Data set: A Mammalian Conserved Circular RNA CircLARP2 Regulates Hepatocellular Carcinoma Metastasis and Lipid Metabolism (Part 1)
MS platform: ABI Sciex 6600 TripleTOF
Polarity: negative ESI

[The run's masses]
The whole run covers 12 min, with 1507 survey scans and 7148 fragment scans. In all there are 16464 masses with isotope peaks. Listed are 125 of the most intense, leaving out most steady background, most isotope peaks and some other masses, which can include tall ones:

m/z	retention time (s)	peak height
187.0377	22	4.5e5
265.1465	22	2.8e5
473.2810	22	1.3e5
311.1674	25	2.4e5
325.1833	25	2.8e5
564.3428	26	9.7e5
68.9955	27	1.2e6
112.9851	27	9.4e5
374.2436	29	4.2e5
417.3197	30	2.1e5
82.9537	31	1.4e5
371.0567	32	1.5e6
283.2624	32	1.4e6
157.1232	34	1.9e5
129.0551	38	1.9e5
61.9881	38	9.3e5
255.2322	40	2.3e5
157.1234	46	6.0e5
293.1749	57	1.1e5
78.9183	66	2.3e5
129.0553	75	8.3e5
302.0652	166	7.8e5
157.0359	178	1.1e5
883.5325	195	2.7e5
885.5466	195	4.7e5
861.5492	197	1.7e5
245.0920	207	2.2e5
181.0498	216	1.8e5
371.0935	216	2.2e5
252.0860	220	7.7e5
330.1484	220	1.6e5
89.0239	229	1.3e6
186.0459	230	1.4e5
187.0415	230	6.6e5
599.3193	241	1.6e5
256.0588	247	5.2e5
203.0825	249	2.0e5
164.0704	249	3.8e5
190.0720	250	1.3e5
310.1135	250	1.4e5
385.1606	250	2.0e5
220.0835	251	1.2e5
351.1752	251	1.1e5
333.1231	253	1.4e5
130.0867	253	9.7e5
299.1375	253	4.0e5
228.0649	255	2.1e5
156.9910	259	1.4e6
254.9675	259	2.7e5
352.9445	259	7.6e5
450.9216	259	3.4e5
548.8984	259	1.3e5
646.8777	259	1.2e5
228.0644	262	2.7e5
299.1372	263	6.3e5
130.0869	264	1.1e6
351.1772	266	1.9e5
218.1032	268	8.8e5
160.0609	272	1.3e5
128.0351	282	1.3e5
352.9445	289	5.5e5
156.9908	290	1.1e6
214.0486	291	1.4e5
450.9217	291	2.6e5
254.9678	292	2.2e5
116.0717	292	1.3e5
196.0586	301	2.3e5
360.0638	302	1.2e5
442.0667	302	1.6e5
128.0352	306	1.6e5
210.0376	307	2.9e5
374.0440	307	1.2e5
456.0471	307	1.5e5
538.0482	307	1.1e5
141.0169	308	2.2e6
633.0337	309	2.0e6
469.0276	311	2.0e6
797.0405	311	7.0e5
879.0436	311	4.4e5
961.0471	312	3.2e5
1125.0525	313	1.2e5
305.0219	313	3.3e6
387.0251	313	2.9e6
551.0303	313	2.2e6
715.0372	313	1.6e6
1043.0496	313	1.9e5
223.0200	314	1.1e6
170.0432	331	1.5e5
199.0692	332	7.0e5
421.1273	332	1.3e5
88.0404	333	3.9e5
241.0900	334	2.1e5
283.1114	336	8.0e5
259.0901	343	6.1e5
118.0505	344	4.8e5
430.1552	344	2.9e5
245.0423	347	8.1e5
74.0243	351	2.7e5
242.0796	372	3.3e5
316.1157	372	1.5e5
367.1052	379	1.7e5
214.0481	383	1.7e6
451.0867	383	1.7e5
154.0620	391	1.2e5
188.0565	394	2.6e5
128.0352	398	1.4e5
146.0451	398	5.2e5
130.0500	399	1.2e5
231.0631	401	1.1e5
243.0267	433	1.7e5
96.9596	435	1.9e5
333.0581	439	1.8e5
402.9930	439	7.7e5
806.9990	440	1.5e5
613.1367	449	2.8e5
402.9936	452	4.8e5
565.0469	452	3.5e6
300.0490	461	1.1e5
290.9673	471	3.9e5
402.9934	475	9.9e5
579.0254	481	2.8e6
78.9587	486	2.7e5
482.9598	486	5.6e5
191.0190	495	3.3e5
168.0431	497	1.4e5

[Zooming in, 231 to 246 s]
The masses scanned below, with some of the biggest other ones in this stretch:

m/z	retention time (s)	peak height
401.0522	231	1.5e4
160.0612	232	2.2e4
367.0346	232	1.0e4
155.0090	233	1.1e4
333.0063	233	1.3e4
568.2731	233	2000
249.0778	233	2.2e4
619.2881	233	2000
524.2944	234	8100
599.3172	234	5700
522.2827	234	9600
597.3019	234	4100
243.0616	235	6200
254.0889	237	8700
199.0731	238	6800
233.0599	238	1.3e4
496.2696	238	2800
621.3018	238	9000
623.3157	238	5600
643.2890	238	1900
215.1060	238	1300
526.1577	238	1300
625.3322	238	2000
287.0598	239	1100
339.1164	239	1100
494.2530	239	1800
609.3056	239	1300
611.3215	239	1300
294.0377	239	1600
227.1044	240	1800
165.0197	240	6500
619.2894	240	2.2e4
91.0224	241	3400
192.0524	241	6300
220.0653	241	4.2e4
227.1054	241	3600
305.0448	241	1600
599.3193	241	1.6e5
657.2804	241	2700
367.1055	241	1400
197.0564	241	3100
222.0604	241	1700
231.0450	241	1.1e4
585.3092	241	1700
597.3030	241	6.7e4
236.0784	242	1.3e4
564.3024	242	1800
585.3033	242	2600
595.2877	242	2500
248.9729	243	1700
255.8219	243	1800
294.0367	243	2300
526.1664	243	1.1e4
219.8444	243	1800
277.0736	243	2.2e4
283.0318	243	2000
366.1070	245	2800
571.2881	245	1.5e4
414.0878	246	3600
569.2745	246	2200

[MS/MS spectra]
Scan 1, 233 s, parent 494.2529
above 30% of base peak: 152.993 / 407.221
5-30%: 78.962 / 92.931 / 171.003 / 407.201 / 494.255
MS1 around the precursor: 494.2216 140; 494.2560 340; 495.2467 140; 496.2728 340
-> Tentative composition C22H41NO9P-. A better scan would help confirm this. Much of the strong signal is not assigned to this ion.

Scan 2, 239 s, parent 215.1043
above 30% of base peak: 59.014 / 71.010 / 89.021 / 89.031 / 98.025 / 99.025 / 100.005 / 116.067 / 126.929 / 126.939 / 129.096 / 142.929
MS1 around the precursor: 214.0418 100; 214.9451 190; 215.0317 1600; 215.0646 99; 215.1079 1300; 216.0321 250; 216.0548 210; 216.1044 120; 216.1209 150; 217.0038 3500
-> Ion formula C9H15N2O4-; adduct and structure open. A better scan would help confirm this. Much of the strong signal is not assigned to this ion.

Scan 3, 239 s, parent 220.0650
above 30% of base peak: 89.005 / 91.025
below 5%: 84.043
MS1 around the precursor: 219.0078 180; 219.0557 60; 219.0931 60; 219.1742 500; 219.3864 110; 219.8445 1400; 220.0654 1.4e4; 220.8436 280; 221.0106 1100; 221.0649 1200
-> Tentative composition C8H14NO4S-. A better scan would help confirm this. Much of the strong signal is not assigned to this ion.

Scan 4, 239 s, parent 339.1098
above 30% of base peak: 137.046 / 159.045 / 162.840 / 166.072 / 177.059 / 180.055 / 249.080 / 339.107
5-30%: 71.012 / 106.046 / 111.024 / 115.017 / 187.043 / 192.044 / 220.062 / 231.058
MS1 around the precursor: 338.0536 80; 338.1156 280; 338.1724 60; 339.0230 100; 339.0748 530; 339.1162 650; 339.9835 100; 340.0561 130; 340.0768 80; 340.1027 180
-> Losses from the precursor: C6H10O5 to 177.059, C6H12O6 to 159.045. Candidate ion formulas, none certain: C17H15N4O4-, score 0.39. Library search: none.

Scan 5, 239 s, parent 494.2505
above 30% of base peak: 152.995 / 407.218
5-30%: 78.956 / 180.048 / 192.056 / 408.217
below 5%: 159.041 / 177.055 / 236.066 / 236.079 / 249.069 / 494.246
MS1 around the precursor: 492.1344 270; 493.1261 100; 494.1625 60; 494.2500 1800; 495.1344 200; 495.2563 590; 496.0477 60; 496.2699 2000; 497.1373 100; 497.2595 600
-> Likely the lipid LPS 16:1 (C22H42NO9P, [M-H]-).
Peak formulas, by exact mass: 408.217 = C18H35NO7P- loss of C4H6O2 | 407.218 = C19H36O7P- loss of C3H5NO2 | 152.995 = C3H6O5P-

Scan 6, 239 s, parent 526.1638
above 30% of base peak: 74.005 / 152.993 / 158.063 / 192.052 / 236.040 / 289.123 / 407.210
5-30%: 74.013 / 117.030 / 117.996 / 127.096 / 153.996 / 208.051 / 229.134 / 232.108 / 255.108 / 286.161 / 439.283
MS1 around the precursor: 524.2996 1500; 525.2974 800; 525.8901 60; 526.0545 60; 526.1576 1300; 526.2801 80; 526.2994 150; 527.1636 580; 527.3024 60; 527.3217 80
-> C26H28N3O7S-; most likely C26H29N3O7S as [M-H]-. No structure assigned. A better scan would help confirm this.
Peak formulas, by exact mass: 236.040 = C11H10NO3S- | 232.108 = C12H14N3O2- | 229.134 = C14H17N2O- | 192.052 = C6H10NO6- | 117.996 = C3H4NO2S- | 117.030 = C3H5N2O3- | 74.005 = C2H4NS-
Chance of each structure for C26H29N3O7S [M-H]-: 0.19 CC1(C)SC(C(NC(=O)Cc2ccccc2)C(=O)O)N(C(=O)CNC(=O)Cc2ccccc2)C1C(=O)O | 0.81 not listed

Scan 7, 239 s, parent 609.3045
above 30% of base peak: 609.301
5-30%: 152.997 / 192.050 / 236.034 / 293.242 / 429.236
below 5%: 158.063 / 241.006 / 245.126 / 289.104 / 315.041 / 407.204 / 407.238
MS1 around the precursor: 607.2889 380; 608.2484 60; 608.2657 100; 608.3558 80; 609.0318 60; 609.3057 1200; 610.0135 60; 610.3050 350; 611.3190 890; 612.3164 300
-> Tentative composition C28H50O12P-.
Peak formulas, by exact mass: 609.301 = C28H50O12P- (precursor) | 407.204 = C15H36O10P- | 315.041 = C16H12O5P- | 152.997 = C3H6O5P-

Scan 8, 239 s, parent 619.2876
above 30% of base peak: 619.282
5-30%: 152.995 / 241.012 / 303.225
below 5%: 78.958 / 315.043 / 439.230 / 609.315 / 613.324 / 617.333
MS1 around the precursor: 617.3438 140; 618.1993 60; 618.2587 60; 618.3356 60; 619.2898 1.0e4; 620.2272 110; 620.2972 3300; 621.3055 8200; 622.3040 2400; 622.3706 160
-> Ion formula C29H48O12P-; adduct and structure open. A better scan would help confirm this.
Peak formulas, by exact mass: 619.282 = C29H48O12P- (precursor) | 152.995 = C3H6O5P- | 78.958 = O3P-

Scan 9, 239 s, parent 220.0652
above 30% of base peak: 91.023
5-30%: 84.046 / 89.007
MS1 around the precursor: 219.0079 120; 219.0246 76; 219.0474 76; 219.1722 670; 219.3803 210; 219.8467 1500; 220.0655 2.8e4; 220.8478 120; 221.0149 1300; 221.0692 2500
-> C8H14NO4S-; most likely C8H15NO4S as [M-H]-. No structure assigned. Class: Carboxylic acids and derivatives.
Peak formulas, by exact mass: 91.023 = C3H7OS- | 89.007 = C3H5OS- | 84.046 = C4H6NO-
Chance of each structure for C8H15NO4S [M-H]-: 0.45 N-Acetyl-S- (3-hydroxypropyl)-cysteine, CC(=O)NC(CSCCCO)C(=O)O | 0.19 N-Acetyl-S-(2-hydroxypropyl)-cysteine, CC(=O)NC(CSCC(C)O)C(=O)O | 0.36 not listed

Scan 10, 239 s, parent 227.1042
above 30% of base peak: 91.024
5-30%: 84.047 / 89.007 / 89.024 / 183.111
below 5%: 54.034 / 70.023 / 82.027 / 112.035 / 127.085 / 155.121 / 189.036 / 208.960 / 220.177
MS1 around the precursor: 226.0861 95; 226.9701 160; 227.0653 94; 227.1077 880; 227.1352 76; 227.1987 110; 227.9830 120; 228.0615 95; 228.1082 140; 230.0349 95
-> Tentative composition C10H15N2O4-. A better scan would help confirm this. Much of the strong signal is not assigned to this ion.

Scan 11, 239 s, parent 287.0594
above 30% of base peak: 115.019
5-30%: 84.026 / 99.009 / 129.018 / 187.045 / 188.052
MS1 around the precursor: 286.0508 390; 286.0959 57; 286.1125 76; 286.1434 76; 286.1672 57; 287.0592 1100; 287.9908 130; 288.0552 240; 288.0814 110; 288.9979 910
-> Tentative composition C12H15O6S-.
Peak formulas, by exact mass: 129.018 = C5H5O4- | 99.009 = C4H3O3-
Chance of each structure for C12H16O6S [M-H]-: 0.15 protiofate, CCCOC(=O)c1sc(C(=O)OCCC)c(O)c1O | 0.85 not listed

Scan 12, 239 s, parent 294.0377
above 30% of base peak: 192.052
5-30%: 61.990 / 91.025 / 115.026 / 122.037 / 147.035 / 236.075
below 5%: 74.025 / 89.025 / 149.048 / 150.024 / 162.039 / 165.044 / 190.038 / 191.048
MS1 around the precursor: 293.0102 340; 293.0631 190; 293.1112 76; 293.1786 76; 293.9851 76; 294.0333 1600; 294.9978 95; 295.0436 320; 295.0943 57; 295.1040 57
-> Candidate ion formulas, none certain: C9H13NO8P-, score 0.53. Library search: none.

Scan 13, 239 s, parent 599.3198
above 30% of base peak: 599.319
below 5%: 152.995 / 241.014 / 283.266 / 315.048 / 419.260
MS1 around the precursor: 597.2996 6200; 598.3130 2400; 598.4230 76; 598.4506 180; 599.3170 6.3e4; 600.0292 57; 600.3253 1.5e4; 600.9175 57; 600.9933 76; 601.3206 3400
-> Fragments are those of a lysophosphatidylinositol. Mass fits LPI 18:0, C27H53O12P, as [M-H]-.
Peak formulas, by exact mass: 599.319 = C27H52O12P- (precursor) | 283.266 = C18H35O2- | 152.995 = C3H6O5P-

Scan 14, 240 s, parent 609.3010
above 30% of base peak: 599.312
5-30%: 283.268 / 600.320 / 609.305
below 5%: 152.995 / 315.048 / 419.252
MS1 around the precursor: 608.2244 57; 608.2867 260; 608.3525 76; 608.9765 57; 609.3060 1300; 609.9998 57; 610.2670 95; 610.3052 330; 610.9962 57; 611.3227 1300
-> Tentative composition C28H50O12P-. A better scan would help confirm this. Much of the strong signal is not assigned to this ion.

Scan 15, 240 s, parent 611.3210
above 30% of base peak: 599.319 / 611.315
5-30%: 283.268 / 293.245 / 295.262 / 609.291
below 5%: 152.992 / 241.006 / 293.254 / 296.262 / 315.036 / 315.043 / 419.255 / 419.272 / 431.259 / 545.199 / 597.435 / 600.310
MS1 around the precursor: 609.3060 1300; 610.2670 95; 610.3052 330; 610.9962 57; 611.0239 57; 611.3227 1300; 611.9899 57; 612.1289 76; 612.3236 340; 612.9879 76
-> A weak lead: LPI 19:1, C28H53O12P, [M-H]-. A better scan would help confirm this.
Peak formulas, by exact mass: 611.315 = C28H52O12P- (precursor) | 431.259 = C22H40O6P- | 419.255 = C21H40O6P- | 295.262 = C19H35O2-

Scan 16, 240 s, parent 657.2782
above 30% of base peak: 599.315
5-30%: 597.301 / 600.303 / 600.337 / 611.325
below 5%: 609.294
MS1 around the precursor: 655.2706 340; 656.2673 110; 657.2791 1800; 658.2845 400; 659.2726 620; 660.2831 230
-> Ion formula C29H51ClO12P-; adduct and structure open. Another ion of the same compound would help confirm this. Much of the strong signal is not assigned to this ion.

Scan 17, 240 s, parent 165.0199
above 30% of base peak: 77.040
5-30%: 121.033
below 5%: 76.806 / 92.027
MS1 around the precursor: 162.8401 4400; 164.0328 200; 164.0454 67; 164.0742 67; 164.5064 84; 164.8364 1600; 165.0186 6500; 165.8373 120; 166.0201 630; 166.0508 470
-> C8H5O4-; most likely C8H6O4 as [M-H]-. No structure assigned.
Peak formulas, by exact mass: 77.040 = C6H5- loss of C2O4
Chance of each structure for C8H6O4 [M-H]-: 0.07 Terephthalic acid, O=C(O)c1ccc(C(=O)O)cc1 | 0.06 O=CC1=CC(C(=O)O)=CC1=CO | 0.87 not listed

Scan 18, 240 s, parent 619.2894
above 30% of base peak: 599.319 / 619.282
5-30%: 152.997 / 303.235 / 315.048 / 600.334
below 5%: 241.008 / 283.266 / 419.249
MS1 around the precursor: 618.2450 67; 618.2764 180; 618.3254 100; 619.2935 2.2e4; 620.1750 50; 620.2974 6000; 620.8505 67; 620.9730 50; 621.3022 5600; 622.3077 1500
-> Ion formula C29H48O12P-; adduct and structure open. A better scan would help confirm this. Much of the strong signal is not assigned to this ion.

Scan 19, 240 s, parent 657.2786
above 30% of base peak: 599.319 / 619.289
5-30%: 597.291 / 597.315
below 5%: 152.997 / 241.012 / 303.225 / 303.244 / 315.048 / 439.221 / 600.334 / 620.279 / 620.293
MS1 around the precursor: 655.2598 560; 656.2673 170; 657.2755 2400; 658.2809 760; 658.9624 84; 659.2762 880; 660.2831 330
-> Ion formula C29H51ClO12P-; adduct and structure open. Another ion of the same compound would help confirm this. Much of the strong signal is not assigned to this ion.

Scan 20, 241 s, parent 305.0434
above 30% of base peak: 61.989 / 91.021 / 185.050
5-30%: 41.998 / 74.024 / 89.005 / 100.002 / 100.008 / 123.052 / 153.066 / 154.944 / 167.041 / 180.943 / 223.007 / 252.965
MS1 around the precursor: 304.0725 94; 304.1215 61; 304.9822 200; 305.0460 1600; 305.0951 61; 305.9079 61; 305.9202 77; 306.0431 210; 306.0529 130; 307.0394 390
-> Fragments with one fitting formula: 100.002 C3H2NO3-, 74.024 C2H4NO2-. Candidate ion formulas, none certain: C10H13N2O7S-, score 0.12. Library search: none.

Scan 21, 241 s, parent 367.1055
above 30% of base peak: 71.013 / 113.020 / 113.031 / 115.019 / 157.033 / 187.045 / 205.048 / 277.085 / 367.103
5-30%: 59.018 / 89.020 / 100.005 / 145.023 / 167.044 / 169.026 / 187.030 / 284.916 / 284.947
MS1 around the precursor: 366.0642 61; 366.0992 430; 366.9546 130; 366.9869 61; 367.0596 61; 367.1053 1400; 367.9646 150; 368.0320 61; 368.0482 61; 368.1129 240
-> Fragments with one fitting formula: 100.005 C3H2NO3-, 71.013 C3H3O2-. No confident formula. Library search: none.

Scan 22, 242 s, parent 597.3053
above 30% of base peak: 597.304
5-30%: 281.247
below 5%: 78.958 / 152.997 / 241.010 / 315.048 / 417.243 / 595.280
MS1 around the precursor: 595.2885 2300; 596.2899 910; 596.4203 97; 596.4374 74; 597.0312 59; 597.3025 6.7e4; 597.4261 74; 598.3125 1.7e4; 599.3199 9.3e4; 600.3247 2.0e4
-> LPI 18:1, C27H51O12P, [M-H]-; lysophosphatidylinositol by its class-specific fragments.
Peak formulas, by exact mass: 597.304 = C27H50O12P- (precursor) | 417.243 = C21H38O6P- | 281.247 = C18H33O2- | 241.010 = C6H10O8P- | 152.997 = C3H6O5P- | 78.958 = O3P-

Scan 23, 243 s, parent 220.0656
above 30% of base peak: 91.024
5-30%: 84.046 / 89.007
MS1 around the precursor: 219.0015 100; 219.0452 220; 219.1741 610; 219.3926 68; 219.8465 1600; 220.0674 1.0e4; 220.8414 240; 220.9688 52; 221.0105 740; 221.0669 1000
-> C8H14NO4S-; most likely C8H15NO4S as [M-H]-. No structure assigned. Class: Carboxylic acids and derivatives.
Peak formulas, by exact mass: 91.024 = C3H7OS- | 89.007 = C3H5OS- | 84.046 = C4H6NO-
Chance of each structure for C8H15NO4S [M-H]-: 0.45 N-Acetyl-S- (3-hydroxypropyl)-cysteine, CC(=O)NC(CSCCCO)C(=O)O | 0.19 N-Acetyl-S-(2-hydroxypropyl)-cysteine, CC(=O)NC(CSCC(C)O)C(=O)O | 0.36 not listed

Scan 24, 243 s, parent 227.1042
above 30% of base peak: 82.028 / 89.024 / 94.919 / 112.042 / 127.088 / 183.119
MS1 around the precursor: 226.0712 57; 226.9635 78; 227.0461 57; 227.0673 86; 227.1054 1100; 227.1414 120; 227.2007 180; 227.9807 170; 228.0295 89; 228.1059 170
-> Tentative composition C10H15N2O4-. A better scan would help confirm this.

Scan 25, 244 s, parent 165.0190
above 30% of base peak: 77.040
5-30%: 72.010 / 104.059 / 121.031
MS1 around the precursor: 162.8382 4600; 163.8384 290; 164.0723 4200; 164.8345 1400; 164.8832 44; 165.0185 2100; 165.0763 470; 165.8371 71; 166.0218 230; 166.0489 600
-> C8H5O4-; most likely C8H6O4 as [M-H]-. No structure assigned. The spectrum may be mixed.
Peak formulas, by exact mass: 77.040 = C6H5- loss of C2O4
Chance of each structure for C8H6O4 [M-H]-: 0.36 Terephthalic acid, O=C(O)c1ccc(C(=O)O)cc1 | 0.64 not listed

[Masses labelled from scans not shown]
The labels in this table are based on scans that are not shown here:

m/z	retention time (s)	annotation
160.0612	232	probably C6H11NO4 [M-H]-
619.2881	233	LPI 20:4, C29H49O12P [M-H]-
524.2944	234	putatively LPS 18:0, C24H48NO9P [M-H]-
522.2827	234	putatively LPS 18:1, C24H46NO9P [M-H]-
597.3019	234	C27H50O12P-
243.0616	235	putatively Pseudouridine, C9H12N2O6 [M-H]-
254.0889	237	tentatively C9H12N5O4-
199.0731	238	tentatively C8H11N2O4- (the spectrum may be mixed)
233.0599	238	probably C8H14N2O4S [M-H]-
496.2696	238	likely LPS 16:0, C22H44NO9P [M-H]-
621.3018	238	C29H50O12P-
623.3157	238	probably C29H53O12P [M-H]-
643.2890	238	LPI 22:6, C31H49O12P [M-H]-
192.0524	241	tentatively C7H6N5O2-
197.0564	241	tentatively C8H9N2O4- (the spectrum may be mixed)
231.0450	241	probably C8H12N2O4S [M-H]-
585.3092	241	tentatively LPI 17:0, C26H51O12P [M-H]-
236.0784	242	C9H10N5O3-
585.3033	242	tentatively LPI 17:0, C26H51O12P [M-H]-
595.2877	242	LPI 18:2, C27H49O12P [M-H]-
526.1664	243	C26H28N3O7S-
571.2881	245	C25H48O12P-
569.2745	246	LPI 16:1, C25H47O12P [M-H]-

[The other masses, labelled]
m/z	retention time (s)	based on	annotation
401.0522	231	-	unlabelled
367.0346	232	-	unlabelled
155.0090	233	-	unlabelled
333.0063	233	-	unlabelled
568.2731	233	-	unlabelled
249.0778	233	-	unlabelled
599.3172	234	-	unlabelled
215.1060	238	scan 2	probably C9H15N2O4- (the spectrum may be mixed)
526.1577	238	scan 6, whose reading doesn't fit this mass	unlabelled
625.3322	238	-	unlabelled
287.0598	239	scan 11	tentatively C12H15O6S-
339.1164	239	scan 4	unlabelled
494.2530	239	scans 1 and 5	likely LPS 16:1, C22H42NO9P [M-H]-
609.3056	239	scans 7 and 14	tentatively C28H50O12P-
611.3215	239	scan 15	tentatively LPI 19:1, C28H53O12P [M-H]-
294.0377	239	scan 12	unlabelled
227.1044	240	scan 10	tentatively C10H15N2O4- (the spectrum may be mixed)
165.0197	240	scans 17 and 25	probably C8H6O4 [M-H]-
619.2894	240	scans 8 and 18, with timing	probably C29H48O12P-, though it may just be [M+Na-2H]- of the molecule that gives 597.3030 (LPI 18:1)
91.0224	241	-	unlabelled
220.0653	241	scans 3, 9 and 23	probably C8H15NO4S [M-H]-
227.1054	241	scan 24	tentatively C10H15N2O4-
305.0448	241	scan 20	unlabelled
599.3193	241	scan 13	LPI 18:0, C27H53O12P [M-H]-
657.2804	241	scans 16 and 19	probably C29H51ClO12P- (the spectrum may be mixed)
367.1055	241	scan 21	unlabelled
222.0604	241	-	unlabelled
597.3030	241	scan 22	LPI 18:1, C27H51O12P [M-H]-
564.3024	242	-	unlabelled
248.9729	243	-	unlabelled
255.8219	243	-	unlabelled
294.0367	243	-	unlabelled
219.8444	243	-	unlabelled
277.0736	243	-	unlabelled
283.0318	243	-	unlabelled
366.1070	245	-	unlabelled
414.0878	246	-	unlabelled